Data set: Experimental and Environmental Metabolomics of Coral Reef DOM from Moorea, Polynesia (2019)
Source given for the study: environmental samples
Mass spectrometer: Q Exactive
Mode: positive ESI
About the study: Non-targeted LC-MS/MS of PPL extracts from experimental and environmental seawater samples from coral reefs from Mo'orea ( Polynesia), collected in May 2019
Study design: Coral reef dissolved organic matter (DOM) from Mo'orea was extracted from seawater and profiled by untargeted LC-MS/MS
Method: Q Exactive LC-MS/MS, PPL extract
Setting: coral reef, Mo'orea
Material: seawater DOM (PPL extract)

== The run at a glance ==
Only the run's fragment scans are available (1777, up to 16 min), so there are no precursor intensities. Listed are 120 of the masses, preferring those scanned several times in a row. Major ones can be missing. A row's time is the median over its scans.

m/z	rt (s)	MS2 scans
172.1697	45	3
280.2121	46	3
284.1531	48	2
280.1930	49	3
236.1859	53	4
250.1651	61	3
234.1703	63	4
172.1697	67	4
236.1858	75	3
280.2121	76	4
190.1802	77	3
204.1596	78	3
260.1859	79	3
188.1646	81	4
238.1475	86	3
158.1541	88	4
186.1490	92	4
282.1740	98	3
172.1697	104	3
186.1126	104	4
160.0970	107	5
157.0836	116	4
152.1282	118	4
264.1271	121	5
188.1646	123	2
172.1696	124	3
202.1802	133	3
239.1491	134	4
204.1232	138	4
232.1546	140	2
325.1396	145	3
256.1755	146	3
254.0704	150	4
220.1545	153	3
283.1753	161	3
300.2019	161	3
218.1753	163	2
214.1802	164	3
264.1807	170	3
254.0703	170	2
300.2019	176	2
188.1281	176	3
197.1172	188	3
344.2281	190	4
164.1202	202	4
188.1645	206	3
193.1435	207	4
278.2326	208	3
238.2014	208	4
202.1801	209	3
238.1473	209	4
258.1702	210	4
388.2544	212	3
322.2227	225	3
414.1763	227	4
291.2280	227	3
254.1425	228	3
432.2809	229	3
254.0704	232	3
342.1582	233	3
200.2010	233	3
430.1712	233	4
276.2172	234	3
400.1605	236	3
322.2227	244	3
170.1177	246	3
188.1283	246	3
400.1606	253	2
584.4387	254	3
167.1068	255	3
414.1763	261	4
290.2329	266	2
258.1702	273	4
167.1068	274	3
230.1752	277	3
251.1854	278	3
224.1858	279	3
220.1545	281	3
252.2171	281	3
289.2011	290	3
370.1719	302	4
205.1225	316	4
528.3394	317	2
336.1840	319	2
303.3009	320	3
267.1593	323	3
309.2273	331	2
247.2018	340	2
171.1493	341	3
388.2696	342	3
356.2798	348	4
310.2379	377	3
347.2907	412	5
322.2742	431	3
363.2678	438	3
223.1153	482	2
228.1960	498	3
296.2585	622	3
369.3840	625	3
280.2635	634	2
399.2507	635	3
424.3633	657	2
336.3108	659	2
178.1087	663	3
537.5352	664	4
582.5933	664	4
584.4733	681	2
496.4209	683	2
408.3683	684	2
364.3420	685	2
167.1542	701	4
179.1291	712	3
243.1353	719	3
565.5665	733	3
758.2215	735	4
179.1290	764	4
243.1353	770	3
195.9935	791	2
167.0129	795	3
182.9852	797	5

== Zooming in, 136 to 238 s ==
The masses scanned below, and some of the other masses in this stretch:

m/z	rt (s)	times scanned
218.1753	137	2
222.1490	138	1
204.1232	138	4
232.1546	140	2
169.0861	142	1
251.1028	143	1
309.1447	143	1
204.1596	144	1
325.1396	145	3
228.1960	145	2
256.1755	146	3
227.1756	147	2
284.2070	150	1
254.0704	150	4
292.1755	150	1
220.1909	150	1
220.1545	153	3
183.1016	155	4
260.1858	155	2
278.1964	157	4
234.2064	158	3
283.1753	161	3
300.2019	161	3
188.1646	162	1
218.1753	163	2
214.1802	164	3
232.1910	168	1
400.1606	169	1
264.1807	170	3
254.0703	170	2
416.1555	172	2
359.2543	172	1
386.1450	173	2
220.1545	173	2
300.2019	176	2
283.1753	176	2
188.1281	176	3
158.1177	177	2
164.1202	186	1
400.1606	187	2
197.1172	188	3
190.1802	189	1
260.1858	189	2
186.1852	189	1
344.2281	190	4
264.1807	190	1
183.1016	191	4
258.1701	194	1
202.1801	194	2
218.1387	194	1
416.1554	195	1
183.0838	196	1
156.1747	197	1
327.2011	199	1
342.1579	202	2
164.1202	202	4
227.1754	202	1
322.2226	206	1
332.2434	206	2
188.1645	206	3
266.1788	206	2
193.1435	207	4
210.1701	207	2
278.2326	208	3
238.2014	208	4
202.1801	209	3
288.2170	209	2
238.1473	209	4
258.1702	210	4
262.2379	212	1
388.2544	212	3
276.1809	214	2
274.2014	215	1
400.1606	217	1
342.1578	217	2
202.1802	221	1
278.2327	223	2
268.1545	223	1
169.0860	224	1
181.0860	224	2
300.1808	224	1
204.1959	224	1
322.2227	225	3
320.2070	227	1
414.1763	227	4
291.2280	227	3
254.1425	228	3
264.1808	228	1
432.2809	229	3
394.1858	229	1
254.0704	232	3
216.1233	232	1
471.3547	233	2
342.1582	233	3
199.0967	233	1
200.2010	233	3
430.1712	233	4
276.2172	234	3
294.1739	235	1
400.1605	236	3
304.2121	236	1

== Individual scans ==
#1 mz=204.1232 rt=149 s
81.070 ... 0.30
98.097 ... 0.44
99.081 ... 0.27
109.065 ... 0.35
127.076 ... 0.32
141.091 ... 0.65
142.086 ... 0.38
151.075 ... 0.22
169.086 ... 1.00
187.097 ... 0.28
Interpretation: The ion is C9H18NO4+. (p = 1.00).
Peak formulas, by exact mass: 187.097 = C9H15O4+ (loss of NH3); 169.086 = C9H13O3+ (loss of H2O + NH3); 151.075 = C9H11O2+ (loss of 2 H2O + NH3); 141.091 = C8H13O2+ (loss of CH5NO2); 127.076 = C7H11O2+ (loss of C2H7NO2); 109.065 = C7H9O+; 99.081 = C6H11O+; 81.070 = C6H9+

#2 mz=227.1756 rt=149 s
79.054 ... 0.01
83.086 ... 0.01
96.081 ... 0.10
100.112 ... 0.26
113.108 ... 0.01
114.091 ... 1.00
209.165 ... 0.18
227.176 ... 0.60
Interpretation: The ion is C12H23N2O2+. (p = 0.99).
Peak formulas, by exact mass: 227.176 = C12H23N2O2+ (precursor); 209.165 = C12H21N2O+ (loss of H2O); 114.091 = C6H12NO+; 100.112 = C6H14N+; 96.081 = C6H10N+

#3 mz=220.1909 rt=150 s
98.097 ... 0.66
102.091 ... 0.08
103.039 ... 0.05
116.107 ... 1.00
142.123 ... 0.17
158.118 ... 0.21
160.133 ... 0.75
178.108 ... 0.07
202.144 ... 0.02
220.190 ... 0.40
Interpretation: The ion is C11H26NO3+. (p = 0.94).
Peak formulas, by exact mass: 220.190 = C11H26NO3+ (precursor); 160.133 = C8H18NO2+ (loss of C3H8O); 158.118 = C8H16NO2+; 142.123 = C8H16NO+; 116.107 = C6H14NO+; 103.039 = C4H7O3+; 102.091 = C5H12NO+; 98.097 = C6H12N+

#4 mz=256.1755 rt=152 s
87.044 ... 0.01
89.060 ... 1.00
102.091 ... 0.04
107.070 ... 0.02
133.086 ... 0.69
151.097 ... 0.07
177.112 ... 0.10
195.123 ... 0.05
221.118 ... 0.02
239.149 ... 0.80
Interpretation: pentaethylene glycol, OCCOCCOCCOCCOCCO; C10H22O6, [M+NH4]+. No standard was run. (p = 0.91). Class: Organooxygen compounds.
Peak formulas, by exact mass: 239.149 = C10H23O6+ (loss of NH3); 195.123 = C8H19O5+ (*OCCOCCOCCOCCO); 177.112 = C8H17O4+ (*CCOCCOCCOCCO); 151.097 = C6H15O4+ (*OCCOCCOCCO); 133.086 = C6H13O3+ (*CCOCCOCCO); 89.060 = C4H9O2+ (*CCOCCO)
Structure candidates for C10H22O6 [M+NH4]+, most likely first: pentaethylene glycol, OCCOCCOCCOCCOCCO 91%; other 9%

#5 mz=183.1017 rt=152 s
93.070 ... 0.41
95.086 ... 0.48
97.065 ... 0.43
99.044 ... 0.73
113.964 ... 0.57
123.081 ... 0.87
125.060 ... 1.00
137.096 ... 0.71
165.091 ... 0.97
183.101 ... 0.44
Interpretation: The ion is C10H15O3+. (p = 1.00).
Peak formulas, by exact mass: 183.101 = C10H15O3+ (precursor); 165.091 = C10H13O2+ (loss of H2O); 137.096 = C9H13O+ (loss of CH2O2); 125.060 = C7H9O2+ (loss of C3H6O); 123.081 = C8H11O+ (loss of C2H4O2); 99.044 = C5H7O2+ (loss of C5H8O); 97.065 = C6H9O+ (loss of C4H6O2); 95.086 = C7H11+ (loss of C3H4O3); 93.070 = C7H9+ (loss of C3H6O3)

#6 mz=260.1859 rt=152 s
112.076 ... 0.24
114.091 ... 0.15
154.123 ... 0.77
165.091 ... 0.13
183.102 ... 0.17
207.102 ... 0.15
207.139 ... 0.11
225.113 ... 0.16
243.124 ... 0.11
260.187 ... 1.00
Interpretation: The ion is C13H26NO4+. (p = 0.99).
Peak formulas, by exact mass: 260.187 = C13H26NO4+ (precursor); 207.139 = C13H19O2+ (loss of 2 H2O + NH3); 183.102 = C10H15O3+; 165.091 = C10H13O2+; 154.123 = C9H16NO+

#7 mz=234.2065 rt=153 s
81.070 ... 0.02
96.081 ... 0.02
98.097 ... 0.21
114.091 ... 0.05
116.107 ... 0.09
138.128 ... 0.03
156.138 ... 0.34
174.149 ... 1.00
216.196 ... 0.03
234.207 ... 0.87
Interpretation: The ion is C12H28NO3+. (p = 1.00). Class: Organooxygen compounds.
Peak formulas, by exact mass: 234.207 = C12H28NO3+ (precursor); 174.149 = C9H20NO2+ (loss of C3H8O); 156.138 = C9H18NO+; 116.107 = C6H14NO+; 114.091 = C6H12NO+; 98.097 = C6H12N+

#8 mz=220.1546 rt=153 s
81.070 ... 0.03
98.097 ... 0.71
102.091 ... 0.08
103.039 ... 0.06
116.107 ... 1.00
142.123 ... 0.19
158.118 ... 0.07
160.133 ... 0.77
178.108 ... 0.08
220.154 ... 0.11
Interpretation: The ion is C10H22NO4+. (p = 1.00).
Peak formulas, by exact mass: 220.154 = C10H22NO4+ (precursor); 178.108 = C7H16NO4+ (loss of C3H6); 160.133 = C8H18NO2+ (loss of C2H4O2); 158.118 = C8H16NO2+ (loss of C2H6O2); 142.123 = C8H16NO+ (loss of C2H6O3); 116.107 = C6H14NO+; 103.039 = C4H7O3+; 102.091 = C5H12NO+; 98.097 = C6H12N+

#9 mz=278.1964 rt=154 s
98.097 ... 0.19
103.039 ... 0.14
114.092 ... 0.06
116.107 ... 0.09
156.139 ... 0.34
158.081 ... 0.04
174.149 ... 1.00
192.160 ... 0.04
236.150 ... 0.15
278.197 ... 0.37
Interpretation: The ion is C13H28NO5+. (p = 0.97). Class: Carboxylic acids and derivatives.
Peak formulas, by exact mass: 278.197 = C13H28NO5+ (precursor); 236.150 = C10H22NO5+ (loss of C3H6); 174.149 = C9H20NO2+; 156.139 = C9H18NO+; 116.107 = C6H14NO+; 114.092 = C6H12NO+; 103.039 = C4H7O3+; 98.097 = C6H12N+

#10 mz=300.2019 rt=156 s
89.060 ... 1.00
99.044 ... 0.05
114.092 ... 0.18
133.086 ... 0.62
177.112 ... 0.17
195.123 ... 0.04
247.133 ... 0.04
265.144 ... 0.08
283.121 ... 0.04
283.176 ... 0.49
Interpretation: Hexaethylene glycol, OCCOCCOCCOCCOCCOCCO; C12H26O7, [M+NH4]+. No standard was run. (p = 0.92). Class: Organooxygen compounds.
Peak formulas, by exact mass: 283.176 = C12H27O7+ (loss of NH3); 133.086 = C6H13O3+ (*CCOCCOCCO); 99.044 = C5H7O2+; 89.060 = C4H9O2+ (*CCOCCO)
Structure candidates for C12H26O7 [M+NH4]+, most likely first: Hexaethylene glycol, OCCOCCOCCOCCOCCOCCO 92%; other 8%

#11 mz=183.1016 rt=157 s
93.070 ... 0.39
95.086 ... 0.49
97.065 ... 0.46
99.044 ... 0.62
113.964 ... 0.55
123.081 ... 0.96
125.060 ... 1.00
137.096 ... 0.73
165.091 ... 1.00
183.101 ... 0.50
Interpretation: The ion is C10H15O3+. (p = 1.00).
Peak formulas, by exact mass: 183.101 = C10H15O3+ (precursor); 165.091 = C10H13O2+ (loss of H2O); 137.096 = C9H13O+ (loss of CH2O2); 125.060 = C7H9O2+ (loss of C3H6O); 123.081 = C8H11O+ (loss of C2H4O2); 99.044 = C5H7O2+ (loss of C5H8O); 97.065 = C6H9O+ (loss of C4H6O2); 95.086 = C7H11+ (loss of C3H4O3); 93.070 = C7H9+ (loss of C3H6O3)

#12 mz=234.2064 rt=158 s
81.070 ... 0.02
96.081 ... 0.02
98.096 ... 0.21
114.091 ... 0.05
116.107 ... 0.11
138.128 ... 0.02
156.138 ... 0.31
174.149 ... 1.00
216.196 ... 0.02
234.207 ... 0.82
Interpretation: The ion is C12H28NO3+. (p = 1.00). Class: Organooxygen compounds.
Peak formulas, by exact mass: 234.207 = C12H28NO3+ (precursor); 174.149 = C9H20NO2+ (loss of C3H8O); 156.138 = C9H18NO+; 116.107 = C6H14NO+; 114.091 = C6H12NO+; 98.096 = C6H12N+

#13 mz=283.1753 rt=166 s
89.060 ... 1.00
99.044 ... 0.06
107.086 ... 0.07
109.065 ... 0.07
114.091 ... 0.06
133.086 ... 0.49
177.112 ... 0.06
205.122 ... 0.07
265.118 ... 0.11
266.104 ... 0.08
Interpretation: Elutes with scan 10, and together they fit one molecule, C12H26O7, as [M+NH4]+ there and [M+H]+ here. Likely Hexaethylene glycol, OCCOCCOCCOCCOCCOCCO (C12H26O7, [M+H]+). (p = 0.76). Class: Organooxygen compounds.
Peak formulas, by exact mass: 177.112 = C8H17O4+ (*CCOCCOCCOCCO); 133.086 = C6H13O3+ (*CCOCCOCCO); 109.065 = C7H9O+; 107.086 = C8H11+; 99.044 = C5H7O2+; 89.060 = C4H9O2+ (*CCOCCO)
Structure candidates for C12H26O7 [M+H]+, most likely first: Hexaethylene glycol, OCCOCCOCCOCCOCCOCCO 76%; other 24%

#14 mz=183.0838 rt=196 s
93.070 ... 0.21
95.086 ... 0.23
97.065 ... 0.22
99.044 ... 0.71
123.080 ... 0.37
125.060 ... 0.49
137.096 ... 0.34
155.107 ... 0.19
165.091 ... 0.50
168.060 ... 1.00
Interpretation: Best ion formula, uncertain: C10H15OS+. (p = 0.56).
Peak formulas, by exact mass: 168.060 = C9H12OS+•; 137.096 = C9H13O+ (loss of CH2S); 123.080 = C8H11O+ (loss of C2H4S); 97.065 = C6H9O+ (loss of C4H6S); 95.086 = C7H11+ (loss of C3H4OS); 93.070 = C7H9+ (loss of C3H6OS)

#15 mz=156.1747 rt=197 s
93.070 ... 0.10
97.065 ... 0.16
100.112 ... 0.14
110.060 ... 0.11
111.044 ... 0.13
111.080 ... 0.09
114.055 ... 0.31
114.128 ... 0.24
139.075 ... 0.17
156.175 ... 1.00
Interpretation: The ion is C10H22N+. May be an in-source fragment.

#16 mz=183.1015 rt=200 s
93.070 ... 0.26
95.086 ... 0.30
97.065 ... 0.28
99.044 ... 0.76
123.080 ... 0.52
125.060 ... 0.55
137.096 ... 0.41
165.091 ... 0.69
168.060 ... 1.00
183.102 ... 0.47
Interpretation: The ion is C10H15O3+. (p = 1.00).
Peak formulas, by exact mass: 183.102 = C10H15O3+ (precursor); 165.091 = C10H13O2+ (loss of H2O); 137.096 = C9H13O+ (loss of CH2O2); 125.060 = C7H9O2+ (loss of C3H6O); 123.080 = C8H11O+ (loss of C2H4O2); 99.044 = C5H7O2+ (loss of C5H8O); 97.065 = C6H9O+ (loss of C4H6O2); 95.086 = C7H11+ (loss of C3H4O3); 93.070 = C7H9+ (loss of C3H6O3)

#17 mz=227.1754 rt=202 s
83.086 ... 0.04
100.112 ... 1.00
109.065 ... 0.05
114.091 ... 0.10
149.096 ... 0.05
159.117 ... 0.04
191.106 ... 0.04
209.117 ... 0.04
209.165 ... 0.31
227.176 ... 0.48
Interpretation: The ion is C12H23N2O2+. A better scan would help confirm this. (p = 0.97).
Peak formulas, by exact mass: 227.176 = C12H23N2O2+ (precursor); 209.165 = C12H21N2O+ (loss of H2O); 149.096 = C10H13O+; 114.091 = C6H12NO+; 109.065 = C7H9O+; 100.112 = C6H14N+

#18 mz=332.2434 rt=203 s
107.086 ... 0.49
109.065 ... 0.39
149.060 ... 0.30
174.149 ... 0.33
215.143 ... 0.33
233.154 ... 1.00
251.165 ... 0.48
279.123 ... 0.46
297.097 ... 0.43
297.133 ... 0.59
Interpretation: Best ion formula, uncertain: C17H34NO5+. (p = 0.89).
Peak formulas, by exact mass: 251.165 = C15H23O3+; 233.154 = C15H21O2+; 215.143 = C15H19O+; 174.149 = C9H20NO2+; 149.060 = C9H9O2+; 109.065 = C7H9O+; 107.086 = C8H11+

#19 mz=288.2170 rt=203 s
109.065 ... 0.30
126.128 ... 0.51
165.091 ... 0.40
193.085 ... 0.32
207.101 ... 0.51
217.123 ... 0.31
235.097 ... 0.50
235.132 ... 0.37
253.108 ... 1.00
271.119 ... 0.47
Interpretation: Best ion formula, uncertain: C15H30NO4+. This ion alone may not settle the call.

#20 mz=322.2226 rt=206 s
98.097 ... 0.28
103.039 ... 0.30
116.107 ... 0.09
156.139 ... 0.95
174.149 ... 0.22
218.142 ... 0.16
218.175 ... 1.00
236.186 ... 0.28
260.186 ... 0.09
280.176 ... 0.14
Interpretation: Neutral losses: C3H6 to 280.176. Candidate ion formulas, none certain: C15H32NO6+, score 0.73. If C15H32NO6+: peaks explained: 280.176 C12H26NO6+, 260.186 C13H26NO4+, 236.186 C11H26NO4+, 218.175 C11H24NO3+, 174.149 C9H20NO2+, 156.139 C9H18NO+, 103.039 C4H7O3+.

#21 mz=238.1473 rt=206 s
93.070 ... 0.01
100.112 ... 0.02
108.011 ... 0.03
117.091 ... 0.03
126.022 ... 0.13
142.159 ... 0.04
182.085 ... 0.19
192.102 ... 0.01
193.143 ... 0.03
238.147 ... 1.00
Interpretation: Likely 2-(dibutylamino)ethanesulfonic acid, CCCCN(CCCC)CCS(=O)(=O)O (C10H23NO3S, [M+H]+). (p = 0.72). Class: Organic sulfonic acids and derivatives.
Peak formulas, by exact mass: 238.147 = C10H24NO3S+ (precursor); 182.085 = C6H16NO3S+ (*N(CCCC)CCS(=O)(=O)O); 142.159 = C9H20N+ (*CN(CCCC)CCCC); 126.022 = C2H8NO3S+; 117.091 = C6H13O2+; 108.011 = C2H6NO2S+; 100.112 = C6H14N+; 93.070 = C7H9+
Structure candidates for C10H23NO3S [M+H]+, most likely first: 2-(dibutylamino)ethanesulfonic acid, CCCCN(CCCC)CCS(=O)(=O)O 72%; other 28%

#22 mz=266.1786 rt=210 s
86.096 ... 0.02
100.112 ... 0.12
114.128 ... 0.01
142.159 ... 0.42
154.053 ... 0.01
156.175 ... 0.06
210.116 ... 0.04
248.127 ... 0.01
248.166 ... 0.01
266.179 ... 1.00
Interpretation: C12H28NO3S+; most likely C12H27NO3S as [M+H]+. No structure assigned. (p = 0.77).
Peak formulas, by exact mass: 266.179 = C12H28NO3S+ (precursor); 210.116 = C8H20NO3S+ (loss of C4H8); 156.175 = C10H22N+; 142.159 = C9H20N+; 100.112 = C6H14N+; 86.096 = C5H12N+

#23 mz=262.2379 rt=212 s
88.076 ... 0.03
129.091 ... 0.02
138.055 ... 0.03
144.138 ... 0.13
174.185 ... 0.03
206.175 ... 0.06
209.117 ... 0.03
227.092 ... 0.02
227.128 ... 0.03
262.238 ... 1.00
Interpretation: C14H32NO3+; most likely C14H32NO3 as [M]+. No structure assigned. (p = 0.80).
Peak formulas, by exact mass: 262.238 = C14H32NO3+ (precursor); 206.175 = C10H24NO3+ (loss of C4H8); 174.185 = C10H24NO+ (loss of C4H8O2); 144.138 = C8H18NO+; 129.091 = C7H13O2+; 88.076 = C4H10NO+
Structure candidates for C14H32NO3 [M]+, most likely first: CCCC[N+](CCO)(CCCC)CCOCCO (in silico) 10%; other 90%

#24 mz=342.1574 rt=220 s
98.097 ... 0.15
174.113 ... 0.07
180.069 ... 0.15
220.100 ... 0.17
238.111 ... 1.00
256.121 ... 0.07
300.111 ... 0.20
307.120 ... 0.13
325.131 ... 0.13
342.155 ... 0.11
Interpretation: Neutral losses: NH3 to 325.131, H2O + NH3 to 307.120, C3H6 to 300.111. Fragments with one fitting formula: 174.113 C8H16NO3+, 98.097 C6H12N+. Candidate ion formulas, none certain: C20H21N3NaO+, score 0.13; C16H25ClN3O3+, score 0.13.

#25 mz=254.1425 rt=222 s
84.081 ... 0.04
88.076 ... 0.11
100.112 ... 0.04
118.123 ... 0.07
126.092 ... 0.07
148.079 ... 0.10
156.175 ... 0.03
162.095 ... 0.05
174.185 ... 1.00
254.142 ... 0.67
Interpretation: Best ion formula, uncertain: C10H24NO4S+. (p = 0.59).
Peak formulas, by exact mass: 254.142 = C10H24NO4S+ (precursor); 174.185 = C10H24NO+ (loss of SO3); 162.095 = C7H16NOS+ (loss of C3H8O3); 148.079 = C6H14NOS+; 126.092 = C7H12NO+; 118.123 = C6H16NO+; 100.112 = C6H14N+; 88.076 = C4H10NO+
Structure candidates for C10H23NO4S [M+H]+, most likely first: 2-(dibutylamino)ethyl hydrogen sulfate, CCCCN(CCCC)CCOS(=O)(=O)O (in silico) 14%; other 86%

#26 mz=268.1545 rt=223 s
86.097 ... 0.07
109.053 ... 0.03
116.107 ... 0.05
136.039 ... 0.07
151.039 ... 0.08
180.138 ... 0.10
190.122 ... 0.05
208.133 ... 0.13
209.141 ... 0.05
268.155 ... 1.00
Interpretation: The ion is C14H22NO4+. (p = 0.99).
Peak formulas, by exact mass: 268.155 = C14H22NO4+ (precursor); 209.141 = C12H19NO2+•; 208.133 = C12H18NO2+ (loss of C2H4O2); 190.122 = C12H16NO+ (loss of C2H6O3); 180.138 = C11H18NO+ (loss of C3H4O3); 151.039 = C8H7O3+; 136.039 = C7H6NO2+; 116.107 = C6H14NO+; 109.053 = C6H7NO+•; 86.097 = C5H12N+

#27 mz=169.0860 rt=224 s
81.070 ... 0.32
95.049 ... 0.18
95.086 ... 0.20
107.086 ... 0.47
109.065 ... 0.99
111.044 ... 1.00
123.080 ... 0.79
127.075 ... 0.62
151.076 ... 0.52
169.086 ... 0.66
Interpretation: The ion is C9H13O3+. (p = 1.00).
Peak formulas, by exact mass: 169.086 = C9H13O3+ (precursor); 151.076 = C9H11O2+ (loss of H2O); 127.075 = C7H11O2+ (loss of C2H2O); 123.080 = C8H11O+ (loss of CH2O2); 111.044 = C6H7O2+ (loss of C3H6O); 109.065 = C7H9O+ (loss of C2H4O2); 107.086 = C8H11+ (loss of CH2O3); 95.086 = C7H11+ (loss of C2H2O3); 95.049 = C6H7O+ (loss of C3H6O2); 81.070 = C6H9+ (loss of C3H4O3)
Structure candidates for C9H12O3 [M+H]+, most likely first: 3-methyl-2-(3-oxobutyl)-2H-furan-5-one, CC(=O)CCC1OC(=O)C=C1C 18%; Epoxyoxophorone, CC1(C)CC(=O)C2OC2(C)C1=O 4%; 2-(3-oxobutyl)cyclopentane-1,3-dione, CC(=O)CCC1C(=O)CCC1=O 3%; CC(=O)CCC1=C(C)COC1=O (in silico) 3%; other 72%

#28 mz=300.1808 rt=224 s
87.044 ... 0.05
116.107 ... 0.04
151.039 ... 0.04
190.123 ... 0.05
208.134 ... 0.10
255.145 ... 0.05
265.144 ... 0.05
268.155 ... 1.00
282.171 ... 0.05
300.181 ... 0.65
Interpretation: The ion is C15H26NO5+. (p = 1.00).
Peak formulas, by exact mass: 300.181 = C15H26NO5+ (precursor); 282.171 = C15H24NO4+ (loss of H2O); 268.155 = C14H22NO4+ (loss of CH4O); 265.144 = C15H21O4+ (loss of H2O + NH3); 208.134 = C12H18NO2+ (loss of C3H8O3); 190.123 = C12H16NO+; 151.039 = C8H7O3+; 116.107 = C6H14NO+; 87.044 = C4H7O2+

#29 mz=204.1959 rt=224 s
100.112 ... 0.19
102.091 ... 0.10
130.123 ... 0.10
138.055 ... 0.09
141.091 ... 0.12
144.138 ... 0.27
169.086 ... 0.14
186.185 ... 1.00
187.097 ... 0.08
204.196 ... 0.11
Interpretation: Best ion formula, uncertain: C11H26NO2+. (p = 0.88).
Peak formulas, by exact mass: 204.196 = C11H26NO2+ (precursor); 186.185 = C11H24NO+ (loss of H2O); 144.138 = C8H18NO+ (loss of C3H8O); 130.123 = C7H16NO+ (loss of C4H10O); 102.091 = C5H12NO+; 100.112 = C6H14N+

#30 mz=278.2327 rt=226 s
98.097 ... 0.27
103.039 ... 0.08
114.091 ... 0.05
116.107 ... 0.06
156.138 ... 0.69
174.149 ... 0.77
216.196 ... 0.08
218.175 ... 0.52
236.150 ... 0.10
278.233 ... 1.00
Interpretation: Candidate ion formulas, none certain: C14H32NO4+, score 0.75. If C14H32NO4+: assigned ions: 218.175 C11H24NO3+, 216.196 C12H26NO2+, 174.149 C9H20NO2+, 116.107 C6H14NO+, 114.091 C6H12NO+, 103.039 C4H7O3+, 98.097 C6H12N+.

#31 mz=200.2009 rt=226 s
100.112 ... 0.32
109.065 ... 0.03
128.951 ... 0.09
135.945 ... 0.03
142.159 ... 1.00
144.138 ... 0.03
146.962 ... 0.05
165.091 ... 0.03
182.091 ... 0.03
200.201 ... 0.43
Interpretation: C12H26NO+; most likely C12H25NO as [M+H]+. No structure assigned. (p = 0.96).
Peak formulas, by exact mass: 200.201 = C12H26NO+ (precursor); 142.159 = C9H20N+ (loss of C3H6O); 100.112 = C6H14N+
Structure candidates for C12H25NO [M+H]+, most likely first: 4-(dibutylamino)butan-2-one, CCCCN(CCCC)CCC(C)=O 11%; other 89%

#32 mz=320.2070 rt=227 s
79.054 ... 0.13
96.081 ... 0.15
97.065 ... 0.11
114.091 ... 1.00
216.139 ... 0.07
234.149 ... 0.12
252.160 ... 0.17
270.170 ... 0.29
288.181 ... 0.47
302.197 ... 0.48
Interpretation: C15H30NO6+; most likely C15H29NO6 as [M+H]+. No structure assigned. (p = 0.90).
Peak formulas, by exact mass: 302.197 = C15H28NO5+ (loss of H2O); 288.181 = C14H26NO5+ (loss of CH4O); 270.170 = C14H24NO4+; 252.160 = C14H22NO3+; 234.149 = C14H20NO2+; 216.139 = C14H18NO+; 114.091 = C6H12NO+; 97.065 = C6H9O+; 96.081 = C6H10N+; 79.054 = C6H7+

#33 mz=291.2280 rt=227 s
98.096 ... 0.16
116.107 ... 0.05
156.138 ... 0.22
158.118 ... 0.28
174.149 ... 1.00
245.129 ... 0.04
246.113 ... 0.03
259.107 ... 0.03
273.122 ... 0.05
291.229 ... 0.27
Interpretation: C14H31N2O4+; most likely C14H30N2O4 as [M+H]+. No structure assigned. (p = 0.94). Class: Carboxylic acids and derivatives.
Peak formulas, by exact mass: 291.229 = C14H31N2O4+ (precursor); 174.149 = C9H20NO2+; 158.118 = C8H16NO2+; 156.138 = C9H18NO+; 116.107 = C6H14NO+; 98.096 = C6H12N+

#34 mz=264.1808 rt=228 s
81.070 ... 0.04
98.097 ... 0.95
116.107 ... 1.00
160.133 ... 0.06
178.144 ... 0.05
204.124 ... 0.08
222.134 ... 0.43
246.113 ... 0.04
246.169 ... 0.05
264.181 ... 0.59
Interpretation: The ion is C12H26NO5+. (p = 0.97). Class: Carboxylic acids and derivatives.
Peak formulas, by exact mass: 264.181 = C12H26NO5+ (precursor); 246.169 = C12H24NO4+ (loss of H2O); 222.134 = C9H20NO5+ (loss of C3H6); 204.124 = C9H18NO4+ (loss of C3H8O); 178.144 = C8H20NO3+ (loss of C4H6O2); 160.133 = C8H18NO2+; 116.107 = C6H14NO+; 98.097 = C6H12N+

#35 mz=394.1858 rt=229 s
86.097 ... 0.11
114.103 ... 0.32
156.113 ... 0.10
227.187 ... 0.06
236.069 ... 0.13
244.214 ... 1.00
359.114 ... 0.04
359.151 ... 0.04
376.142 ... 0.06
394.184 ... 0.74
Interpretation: Best ion formula, uncertain: C20H28NO7+. This ion alone may not settle the call.

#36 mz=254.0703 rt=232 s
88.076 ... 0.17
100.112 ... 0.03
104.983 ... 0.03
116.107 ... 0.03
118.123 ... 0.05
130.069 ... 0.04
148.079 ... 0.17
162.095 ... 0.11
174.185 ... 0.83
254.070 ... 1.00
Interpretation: Fragments with one fitting formula: 118.123 C6H16NO+, 88.076 C4H10NO+.

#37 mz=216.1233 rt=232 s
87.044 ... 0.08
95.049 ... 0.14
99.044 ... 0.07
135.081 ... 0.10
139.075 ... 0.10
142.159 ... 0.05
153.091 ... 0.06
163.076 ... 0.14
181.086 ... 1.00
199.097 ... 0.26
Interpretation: The ion is C10H18NO4+. (p = 1.00).
Peak formulas, by exact mass: 199.097 = C10H15O4+ (loss of NH3); 181.086 = C10H13O3+ (loss of H2O + NH3); 163.076 = C10H11O2+ (loss of 2 H2O + NH3); 153.091 = C9H13O2+ (loss of CH5NO2); 139.075 = C8H11O2+ (loss of C2H7NO2); 135.081 = C9H11O+; 99.044 = C5H7O2+; 95.049 = C6H7O+; 87.044 = C4H7O2+

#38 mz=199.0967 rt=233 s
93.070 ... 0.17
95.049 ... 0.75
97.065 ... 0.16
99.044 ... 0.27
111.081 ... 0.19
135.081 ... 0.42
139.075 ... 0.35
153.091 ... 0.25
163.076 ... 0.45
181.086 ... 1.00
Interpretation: The ion is C10H15O4+. (p = 1.00).
Peak formulas, by exact mass: 181.086 = C10H13O3+ (loss of H2O); 163.076 = C10H11O2+ (loss of 2 H2O); 153.091 = C9H13O2+ (loss of CH2O2); 139.075 = C8H11O2+ (loss of C2H4O2); 135.081 = C9H11O+ (loss of CH2O2 + H2O); 111.081 = C7H11O+ (loss of C3H4O3); 99.044 = C5H7O2+; 97.065 = C6H9O+; 95.049 = C6H7O+; 93.070 = C7H9+

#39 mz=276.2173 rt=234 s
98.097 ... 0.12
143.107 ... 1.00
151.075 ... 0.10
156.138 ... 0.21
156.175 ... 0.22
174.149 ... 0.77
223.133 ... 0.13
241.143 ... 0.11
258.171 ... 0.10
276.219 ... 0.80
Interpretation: Best ion formula, uncertain: C14H30NO4+. (p = 0.75).
Peak formulas, by exact mass: 276.219 = C14H30NO4+ (precursor); 174.149 = C9H20NO2+; 156.175 = C10H22N+; 156.138 = C9H18NO+; 151.075 = C9H11O2+; 143.107 = C8H15O2+; 98.097 = C6H12N+

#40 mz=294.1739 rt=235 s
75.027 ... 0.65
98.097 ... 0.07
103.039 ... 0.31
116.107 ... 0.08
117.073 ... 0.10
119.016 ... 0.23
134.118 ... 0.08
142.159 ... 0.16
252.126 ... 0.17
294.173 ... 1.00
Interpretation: Neutral losses: C3H6 to 252.126. Candidate ion formulas, none certain: C13H28NO4S+, score 0.82. The first would be C13H27NO4S as [M+H]+. If C13H28NO4S+: peaks explained: 252.126 C10H22NO4S+, 142.159 C9H20N+, 134.118 C6H16NO2+, 119.016 C4H7O2S+, 117.073 C6H13S+, 116.107 C6H14NO+, 103.039 C4H7O3+, 98.097 C6H12N+, 75.027 C3H7S+.

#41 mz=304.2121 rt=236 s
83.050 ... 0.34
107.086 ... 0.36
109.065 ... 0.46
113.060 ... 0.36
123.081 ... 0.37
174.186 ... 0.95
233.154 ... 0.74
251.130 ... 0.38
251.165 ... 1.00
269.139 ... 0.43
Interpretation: The ion is C15H30NO5+. (p = 0.91).
Peak formulas, by exact mass: 251.165 = C15H23O3+ (loss of 2 H2O + NH3); 233.154 = C15H21O2+; 174.186 = C10H24NO+; 123.081 = C8H11O+; 113.060 = C6H9O2+; 109.065 = C7H9O+; 107.086 = C8H11+; 83.050 = C5H7O+

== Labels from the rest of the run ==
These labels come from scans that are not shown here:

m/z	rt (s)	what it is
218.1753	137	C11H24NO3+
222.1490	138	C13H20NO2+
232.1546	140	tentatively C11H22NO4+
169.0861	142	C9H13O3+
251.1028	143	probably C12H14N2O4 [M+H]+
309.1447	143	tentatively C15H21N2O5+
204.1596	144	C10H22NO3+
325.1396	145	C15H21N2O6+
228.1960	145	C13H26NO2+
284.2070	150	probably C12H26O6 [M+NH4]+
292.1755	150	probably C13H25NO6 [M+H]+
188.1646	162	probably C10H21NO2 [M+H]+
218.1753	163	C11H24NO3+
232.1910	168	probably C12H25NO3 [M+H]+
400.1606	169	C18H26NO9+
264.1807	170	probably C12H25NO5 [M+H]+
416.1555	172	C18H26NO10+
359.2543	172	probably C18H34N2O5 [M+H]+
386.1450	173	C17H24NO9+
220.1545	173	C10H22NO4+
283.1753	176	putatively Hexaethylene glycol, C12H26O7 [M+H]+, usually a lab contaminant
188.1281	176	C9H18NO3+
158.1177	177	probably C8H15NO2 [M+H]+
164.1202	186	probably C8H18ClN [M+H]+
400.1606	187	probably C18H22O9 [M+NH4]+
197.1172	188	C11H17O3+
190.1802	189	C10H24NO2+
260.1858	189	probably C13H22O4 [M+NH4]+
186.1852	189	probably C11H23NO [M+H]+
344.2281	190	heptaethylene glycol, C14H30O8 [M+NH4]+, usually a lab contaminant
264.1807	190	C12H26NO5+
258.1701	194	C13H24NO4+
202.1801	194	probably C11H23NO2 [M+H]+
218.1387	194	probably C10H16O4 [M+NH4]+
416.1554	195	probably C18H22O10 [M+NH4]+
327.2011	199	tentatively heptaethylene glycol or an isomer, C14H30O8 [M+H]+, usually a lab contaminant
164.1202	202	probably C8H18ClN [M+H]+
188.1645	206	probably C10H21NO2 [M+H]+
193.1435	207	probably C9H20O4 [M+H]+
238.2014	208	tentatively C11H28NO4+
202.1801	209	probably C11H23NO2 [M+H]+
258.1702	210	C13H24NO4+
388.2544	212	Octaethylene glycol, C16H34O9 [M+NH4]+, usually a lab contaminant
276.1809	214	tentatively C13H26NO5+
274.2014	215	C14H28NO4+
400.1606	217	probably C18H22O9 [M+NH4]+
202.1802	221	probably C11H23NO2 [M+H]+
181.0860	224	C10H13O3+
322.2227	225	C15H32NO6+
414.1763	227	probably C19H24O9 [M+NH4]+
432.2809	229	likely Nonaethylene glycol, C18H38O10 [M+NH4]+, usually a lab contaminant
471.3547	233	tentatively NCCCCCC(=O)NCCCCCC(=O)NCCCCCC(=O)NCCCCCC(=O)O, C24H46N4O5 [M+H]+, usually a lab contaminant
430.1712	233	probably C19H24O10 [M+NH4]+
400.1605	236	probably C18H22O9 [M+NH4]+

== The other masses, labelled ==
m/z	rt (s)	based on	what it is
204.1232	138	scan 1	C9H18NO4+
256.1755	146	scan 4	pentaethylene glycol, C10H22O6 [M+NH4]+, usually a lab contaminant
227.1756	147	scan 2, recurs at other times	C12H23N2O2+ (perhaps background, or a peak's tail)
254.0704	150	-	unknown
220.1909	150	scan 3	C11H26NO3+
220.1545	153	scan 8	C10H22NO4+
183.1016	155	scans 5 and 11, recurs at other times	C10H15O3+ (perhaps background, or a peak's tail)
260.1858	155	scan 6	C13H26NO4+
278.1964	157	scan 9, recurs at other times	C13H28NO5+ (perhaps background, or a peak's tail)
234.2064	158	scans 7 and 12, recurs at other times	C12H28NO3+ (perhaps background, or a peak's tail)
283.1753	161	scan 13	likely Hexaethylene glycol, C12H26O7 [M+H]+, usually a lab contaminant
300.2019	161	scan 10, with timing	probably [M+NH4]+ of the molecule that gives 283.1753 (likely Hexaethylene glycol), usually a lab contaminant
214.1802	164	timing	probably [M+H-H2O]+ of the molecule that gives 232.1910 (C12H25NO3)
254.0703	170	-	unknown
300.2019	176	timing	probably [M+NH4]+ of the molecule that gives 283.1753 (putatively Hexaethylene glycol), usually a lab contaminant
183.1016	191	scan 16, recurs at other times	C10H15O3+ (perhaps background, or a peak's tail)
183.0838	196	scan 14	tentatively C10H15OS+
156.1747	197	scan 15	probably C10H22N+
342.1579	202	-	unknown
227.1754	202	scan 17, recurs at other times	probably C12H23N2O2+ (perhaps background, or a peak's tail)
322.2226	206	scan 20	unknown
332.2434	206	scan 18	tentatively C17H34NO5+
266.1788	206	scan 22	probably C12H27NO3S [M+H]+
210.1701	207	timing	probably [M+NH4]+ of the molecule that gives 193.1435 (C9H20O4)
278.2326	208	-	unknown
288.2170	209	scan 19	tentatively C15H30NO4+
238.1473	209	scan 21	likely 2-(dibutylamino)ethanesulfonic acid, C10H23NO3S [M+H]+
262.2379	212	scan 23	probably C14H32NO3 [M]+
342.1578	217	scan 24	unknown
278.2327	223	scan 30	unknown
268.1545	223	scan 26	C14H22NO4+
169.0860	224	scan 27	C9H13O3+
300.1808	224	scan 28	C15H26NO5+
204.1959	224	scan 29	tentatively C11H26NO2+
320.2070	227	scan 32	probably C15H29NO6 [M+H]+
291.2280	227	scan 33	probably C14H30N2O4 [M+H]+
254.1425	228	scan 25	tentatively C10H24NO4S+
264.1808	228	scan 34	C12H26NO5+
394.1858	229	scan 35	tentatively C20H28NO7+
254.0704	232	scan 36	unknown
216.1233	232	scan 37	C10H18NO4+
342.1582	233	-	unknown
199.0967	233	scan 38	C10H15O4+
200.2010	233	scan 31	probably C12H25NO [M+H]+
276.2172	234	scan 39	tentatively C14H30NO4+
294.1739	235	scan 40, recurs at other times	unknown (perhaps background, or a peak's tail)
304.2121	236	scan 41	C15H30NO5+

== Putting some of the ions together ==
- At 161 s, 2 masses probably come from one molecule, likely Hexaethylene glycol (C12H26O7), usually a lab contaminant: 283.1753 [M+H]+ and 300.2019 [M+NH4]+.
- At 168 s, 2 masses probably come from one molecule, C12H25NO3: 232.1910 [M+H]+ and 214.1802 [M+H-H2O]+.
- At 176 s, 2 masses probably come from one molecule, putatively Hexaethylene glycol (C12H26O7), usually a lab contaminant: 283.1753 [M+H]+ and 300.2019 [M+NH4]+.
- At 207 s, 2 masses probably come from one molecule, C9H20O4: 193.1435 [M+H]+ and 210.1701 [M+NH4]+.